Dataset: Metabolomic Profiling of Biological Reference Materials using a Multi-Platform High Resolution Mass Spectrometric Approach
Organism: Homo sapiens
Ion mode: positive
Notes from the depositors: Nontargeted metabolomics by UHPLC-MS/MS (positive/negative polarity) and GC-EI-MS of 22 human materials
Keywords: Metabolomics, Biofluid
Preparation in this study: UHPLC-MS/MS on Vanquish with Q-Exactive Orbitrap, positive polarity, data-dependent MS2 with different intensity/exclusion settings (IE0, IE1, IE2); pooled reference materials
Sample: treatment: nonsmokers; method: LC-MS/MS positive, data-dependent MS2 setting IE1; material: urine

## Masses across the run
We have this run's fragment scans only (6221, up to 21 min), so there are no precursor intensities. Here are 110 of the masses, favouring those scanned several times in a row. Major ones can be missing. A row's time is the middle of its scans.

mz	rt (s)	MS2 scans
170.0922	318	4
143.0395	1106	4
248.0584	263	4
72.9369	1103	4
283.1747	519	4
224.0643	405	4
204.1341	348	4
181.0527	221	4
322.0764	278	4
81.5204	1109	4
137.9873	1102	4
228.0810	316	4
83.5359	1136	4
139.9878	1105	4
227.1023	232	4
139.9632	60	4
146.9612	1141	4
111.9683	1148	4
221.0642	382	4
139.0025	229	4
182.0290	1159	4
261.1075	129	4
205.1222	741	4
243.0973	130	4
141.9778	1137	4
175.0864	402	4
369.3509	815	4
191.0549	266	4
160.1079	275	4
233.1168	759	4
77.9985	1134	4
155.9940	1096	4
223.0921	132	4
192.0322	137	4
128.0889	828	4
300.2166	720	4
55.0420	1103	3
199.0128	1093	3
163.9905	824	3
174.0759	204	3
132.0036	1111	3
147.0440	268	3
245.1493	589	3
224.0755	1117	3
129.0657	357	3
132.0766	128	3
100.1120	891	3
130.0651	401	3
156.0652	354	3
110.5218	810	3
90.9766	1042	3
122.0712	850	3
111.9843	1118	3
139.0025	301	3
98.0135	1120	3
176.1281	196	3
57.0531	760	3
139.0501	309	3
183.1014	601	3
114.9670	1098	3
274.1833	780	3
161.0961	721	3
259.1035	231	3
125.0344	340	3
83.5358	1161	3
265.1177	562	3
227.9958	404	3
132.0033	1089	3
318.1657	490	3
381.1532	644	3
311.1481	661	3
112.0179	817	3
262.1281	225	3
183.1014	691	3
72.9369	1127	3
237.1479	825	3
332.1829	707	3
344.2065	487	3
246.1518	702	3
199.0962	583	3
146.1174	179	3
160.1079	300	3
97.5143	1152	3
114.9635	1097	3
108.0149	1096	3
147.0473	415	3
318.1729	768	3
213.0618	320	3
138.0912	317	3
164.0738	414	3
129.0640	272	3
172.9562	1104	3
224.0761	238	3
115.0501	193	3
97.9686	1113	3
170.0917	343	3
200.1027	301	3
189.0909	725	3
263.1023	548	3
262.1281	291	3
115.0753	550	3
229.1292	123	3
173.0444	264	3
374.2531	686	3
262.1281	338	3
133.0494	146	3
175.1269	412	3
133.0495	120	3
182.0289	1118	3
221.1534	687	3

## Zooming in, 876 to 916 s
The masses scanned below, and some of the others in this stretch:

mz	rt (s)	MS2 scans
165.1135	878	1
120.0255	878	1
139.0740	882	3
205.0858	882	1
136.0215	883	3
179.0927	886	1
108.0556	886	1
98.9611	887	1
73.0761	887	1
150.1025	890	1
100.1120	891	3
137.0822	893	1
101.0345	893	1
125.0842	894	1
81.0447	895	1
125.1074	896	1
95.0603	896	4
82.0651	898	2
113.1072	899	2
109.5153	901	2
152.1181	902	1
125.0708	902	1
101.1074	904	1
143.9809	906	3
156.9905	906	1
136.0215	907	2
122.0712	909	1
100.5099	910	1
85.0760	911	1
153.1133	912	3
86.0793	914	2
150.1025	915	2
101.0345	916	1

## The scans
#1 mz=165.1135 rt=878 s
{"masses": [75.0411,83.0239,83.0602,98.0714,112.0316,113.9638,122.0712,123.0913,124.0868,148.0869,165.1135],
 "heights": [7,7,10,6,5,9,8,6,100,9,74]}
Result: Composition C8H13N4+; not identified further. Estimated probability 1.00.
Peak formulas, by exact mass: 165.1135: C8H13N4+ precursor | 148.0869: C8H10N3+ (loss of NH3) | 124.0868: C6H10N3+ (loss of C2H3N) | 123.0913: C7H11N2+ (loss of CH2N2) | 122.0712: C6H8N3+ (loss of C2H5N) | 98.0714: C4H8N3+ (loss of C4H5N) | 83.0602: C4H7N2+ (loss of C4H6N2)

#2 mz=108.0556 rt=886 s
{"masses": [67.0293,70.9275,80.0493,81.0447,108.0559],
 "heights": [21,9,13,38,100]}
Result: Composition C5H6N3+; not identified further. Estimated probability 0.98.
Peak formulas, by exact mass: 108.0559: C5H6N3+ precursor | 81.0447: C4H5N2+ (loss of HCN) | 67.0293: C3H3N2+ (loss of C2H3N)

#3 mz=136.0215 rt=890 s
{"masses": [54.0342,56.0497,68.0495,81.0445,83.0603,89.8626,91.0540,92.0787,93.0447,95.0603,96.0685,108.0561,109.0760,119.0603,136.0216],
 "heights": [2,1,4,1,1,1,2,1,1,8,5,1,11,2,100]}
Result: Ion formula probably C7H6NS+. A better scan would help confirm this.

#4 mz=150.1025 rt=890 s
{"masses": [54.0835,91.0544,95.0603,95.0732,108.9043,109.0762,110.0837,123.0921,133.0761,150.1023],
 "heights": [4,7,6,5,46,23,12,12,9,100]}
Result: Composition C8H12N3+; not identified further. Estimated probability 0.98.
Peak formulas, by exact mass: 150.1023: C8H12N3+ precursor | 133.0761: C8H9N2+ (loss of NH3) | 123.0921: C7H11N2+ (loss of HCN) | 109.0762: C6H9N2+ (loss of C2H3N) | 95.0603: C5H7N2+ (loss of C3H5N) | 91.0544: C7H7+ (loss of CH5N3)

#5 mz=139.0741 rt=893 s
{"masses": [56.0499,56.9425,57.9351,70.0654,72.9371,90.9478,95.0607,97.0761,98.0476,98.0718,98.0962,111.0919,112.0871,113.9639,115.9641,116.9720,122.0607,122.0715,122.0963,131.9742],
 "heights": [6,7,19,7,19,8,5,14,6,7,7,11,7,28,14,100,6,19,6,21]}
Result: Likely inorganic or metal-containing ion. Estimated probability 0.80.

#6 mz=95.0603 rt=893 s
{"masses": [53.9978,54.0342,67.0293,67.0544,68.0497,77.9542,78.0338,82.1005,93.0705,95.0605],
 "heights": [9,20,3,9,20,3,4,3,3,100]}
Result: Neutral losses: NH3 to 78.0338, HCN to 68.0497, C2H4 to 67.0293. Low-mass fragments fit 78.0338 C5H4N+, 68.0497 C4H6N+, 67.0544 C5H7+, 67.0293 C3H3N2+, 54.0342 C3H4N+.

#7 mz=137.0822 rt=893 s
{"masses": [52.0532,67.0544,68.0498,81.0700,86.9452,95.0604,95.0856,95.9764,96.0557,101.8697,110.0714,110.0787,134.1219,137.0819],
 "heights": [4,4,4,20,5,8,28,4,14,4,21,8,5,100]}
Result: Composition C6H9N4+; not identified further.

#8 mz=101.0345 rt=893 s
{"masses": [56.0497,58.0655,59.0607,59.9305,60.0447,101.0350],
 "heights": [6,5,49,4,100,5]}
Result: Ion formula probably C3H5N2O2+. Some main peaks are unassigned, so the spectrum may be mixed.

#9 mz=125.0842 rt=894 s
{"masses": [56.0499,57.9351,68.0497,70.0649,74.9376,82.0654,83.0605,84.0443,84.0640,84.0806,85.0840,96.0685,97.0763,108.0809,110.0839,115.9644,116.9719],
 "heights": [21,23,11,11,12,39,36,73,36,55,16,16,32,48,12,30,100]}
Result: Low-mass fragments fit 108.0809 C7H10N+, 97.0763 C5H9N2+, 84.0806 C5H10N+, 84.0443 C4H6NO+, 83.0605 C4H7N2+, 82.0654 C5H8N+, 70.0649 C4H8N+, 68.0497 C4H6N+, 56.0499 C3H6N+.

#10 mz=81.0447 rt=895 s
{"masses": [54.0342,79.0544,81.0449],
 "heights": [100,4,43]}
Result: Ion C4H5N2+, likely [M+H]+ of C4H4N2; structure open. A better scan would help confirm this. Estimated probability 0.89.
Peak formulas, by exact mass: 81.0449: C4H5N2+ precursor | 54.0342: C3H4N+ (loss of HCN)

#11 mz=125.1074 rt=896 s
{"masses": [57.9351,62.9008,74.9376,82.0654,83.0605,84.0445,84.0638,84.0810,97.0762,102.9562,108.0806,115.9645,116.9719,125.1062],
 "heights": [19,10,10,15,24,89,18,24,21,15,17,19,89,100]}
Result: Ion formula probably C7H13N2+.

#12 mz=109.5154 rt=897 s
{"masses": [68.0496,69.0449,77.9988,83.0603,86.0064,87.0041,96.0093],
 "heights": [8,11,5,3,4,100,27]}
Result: Not annotated.

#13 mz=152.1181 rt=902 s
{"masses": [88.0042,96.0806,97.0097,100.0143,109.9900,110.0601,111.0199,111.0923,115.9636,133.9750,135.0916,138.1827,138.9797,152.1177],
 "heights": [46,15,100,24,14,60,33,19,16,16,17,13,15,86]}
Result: Composition C8H14N3+; not identified further. This ion alone may not settle the call. Some main peaks are unassigned, so the spectrum may be mixed.

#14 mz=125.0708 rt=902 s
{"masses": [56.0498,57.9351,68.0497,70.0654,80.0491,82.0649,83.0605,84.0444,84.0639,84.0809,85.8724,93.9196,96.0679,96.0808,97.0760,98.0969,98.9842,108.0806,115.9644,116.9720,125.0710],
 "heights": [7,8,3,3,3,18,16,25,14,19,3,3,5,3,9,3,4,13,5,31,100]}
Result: Ion formula probably C6H9N2O+.

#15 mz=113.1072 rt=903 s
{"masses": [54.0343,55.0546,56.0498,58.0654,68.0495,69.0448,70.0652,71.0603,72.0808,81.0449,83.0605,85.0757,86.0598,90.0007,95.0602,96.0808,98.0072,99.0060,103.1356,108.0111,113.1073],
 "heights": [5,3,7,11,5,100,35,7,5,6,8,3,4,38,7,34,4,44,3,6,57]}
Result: Ion C6H13N2+, likely [M+H]+ of C6H12N2; structure open. Estimated probability 0.87.
Peak formulas, by exact mass: 113.1073: C6H13N2+ precursor | 96.0808: C6H10N+ (loss of NH3) | 83.0605: C4H7N2+ (loss of C2H6) | 72.0808: C4H10N+ (loss of C2H3N) | 71.0603: C3H7N2+ (loss of C3H6) | 70.0652: C4H8N+ (loss of C2H5N) | 69.0448: C3H5N2+ (loss of C3H8) | 68.0495: C4H6N+ (loss of C2H7N) | 58.0654: C3H8N+ (loss of C3H5N) | 56.0498: C3H6N+ (loss of C3H7N) | 54.0343: C3H4N+ (loss of C3H9N)

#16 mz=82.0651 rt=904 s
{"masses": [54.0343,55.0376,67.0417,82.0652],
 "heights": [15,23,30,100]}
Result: Ion C5H8N+, likely [M+H]+ of C5H7N; structure open. Estimated probability 0.91.
Peak formulas, by exact mass: 82.0652: C5H8N+ precursor | 54.0343: C3H4N+ (loss of C2H4)

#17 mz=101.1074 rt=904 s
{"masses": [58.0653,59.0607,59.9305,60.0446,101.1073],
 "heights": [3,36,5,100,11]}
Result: Ion formula probably C5H13N2+. This ion alone may not settle the call. Some main peaks are unassigned, so the spectrum may be mixed.

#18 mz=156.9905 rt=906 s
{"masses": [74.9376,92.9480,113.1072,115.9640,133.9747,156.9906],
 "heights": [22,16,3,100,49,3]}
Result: Likely inorganic or metal-containing ion. Estimated probability 0.80.

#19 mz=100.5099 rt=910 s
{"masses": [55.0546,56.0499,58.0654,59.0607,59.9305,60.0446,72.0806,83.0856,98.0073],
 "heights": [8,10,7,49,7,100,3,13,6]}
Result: Not annotated.

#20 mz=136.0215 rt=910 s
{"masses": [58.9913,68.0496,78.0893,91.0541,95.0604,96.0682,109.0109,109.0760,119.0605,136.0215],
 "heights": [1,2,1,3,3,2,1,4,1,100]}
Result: Ion formula probably C7H6NS+.

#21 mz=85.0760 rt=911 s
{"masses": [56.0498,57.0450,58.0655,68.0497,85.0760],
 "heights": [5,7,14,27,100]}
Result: Ion C4H9N2+, likely [M+H]+ of C4H8N2; structure open. Estimated probability 0.70.
Possible structures for C4H8N2 [M+H]+ (probability): 0.06 4-aminobutanenitrile, N#CCCCN | 0.04 2-methylpropane-1,3-diimine, CC(C=N)C=N | 0.90 not listed
Peak formulas, by exact mass: 85.0760: C4H9N2+ precursor | 68.0497: C4H6N+ (loss of NH3) | 58.0655: C3H8N+ (loss of HCN) | 57.0450: C2H5N2+ (loss of C2H4) | 56.0498: C3H6N+ (loss of CH3N)

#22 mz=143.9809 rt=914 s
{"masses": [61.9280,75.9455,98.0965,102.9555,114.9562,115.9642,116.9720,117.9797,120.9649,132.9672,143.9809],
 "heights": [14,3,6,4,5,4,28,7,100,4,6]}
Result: Likely inorganic or metal-containing ion. Estimated probability 0.80.

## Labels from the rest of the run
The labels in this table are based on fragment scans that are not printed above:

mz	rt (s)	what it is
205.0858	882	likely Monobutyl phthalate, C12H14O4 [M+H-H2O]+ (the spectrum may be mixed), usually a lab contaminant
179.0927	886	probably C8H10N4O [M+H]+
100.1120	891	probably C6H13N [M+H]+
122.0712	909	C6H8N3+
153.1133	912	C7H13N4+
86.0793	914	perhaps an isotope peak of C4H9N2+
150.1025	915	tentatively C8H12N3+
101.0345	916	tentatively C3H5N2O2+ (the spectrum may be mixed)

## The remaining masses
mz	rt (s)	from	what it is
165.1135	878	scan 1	C8H13N4+
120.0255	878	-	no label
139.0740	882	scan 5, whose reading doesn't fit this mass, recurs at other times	no label (perhaps background, or a peak's tail)
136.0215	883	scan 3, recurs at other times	tentatively C7H6NS+ (perhaps background, or a peak's tail)
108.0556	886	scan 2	C5H6N3+
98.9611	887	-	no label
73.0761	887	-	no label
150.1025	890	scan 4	C8H12N3+
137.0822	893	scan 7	probably C6H9N4+
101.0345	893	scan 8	tentatively C3H5N2O2+ (the spectrum may be mixed)
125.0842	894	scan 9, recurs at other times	no label (perhaps background, or a peak's tail)
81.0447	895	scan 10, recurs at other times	probably C4H4N2 [M+H]+ (perhaps background, or a peak's tail)
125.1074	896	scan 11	tentatively C7H13N2+
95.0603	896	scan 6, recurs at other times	no label (perhaps background, or a peak's tail)
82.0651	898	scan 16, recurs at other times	probably C5H7N [M+H]+ (perhaps background, or a peak's tail)
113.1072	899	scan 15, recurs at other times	probably C6H12N2 [M+H]+ (perhaps background, or a peak's tail)
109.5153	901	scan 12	no label
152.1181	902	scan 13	probably C8H14N3+ (the spectrum may be mixed)
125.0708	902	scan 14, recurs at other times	tentatively C6H9N2O+ (perhaps background, or a peak's tail)
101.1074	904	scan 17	tentatively C5H13N2+ (the spectrum may be mixed)
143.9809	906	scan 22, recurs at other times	probably an inorganic or metal-containing ion (perhaps background, or a peak's tail)
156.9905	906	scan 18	probably an inorganic or metal-containing ion
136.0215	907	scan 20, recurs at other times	tentatively C7H6NS+ (perhaps background, or a peak's tail)
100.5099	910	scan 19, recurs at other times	no label (perhaps background, or a peak's tail)
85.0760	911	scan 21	probably C4H8N2 [M+H]+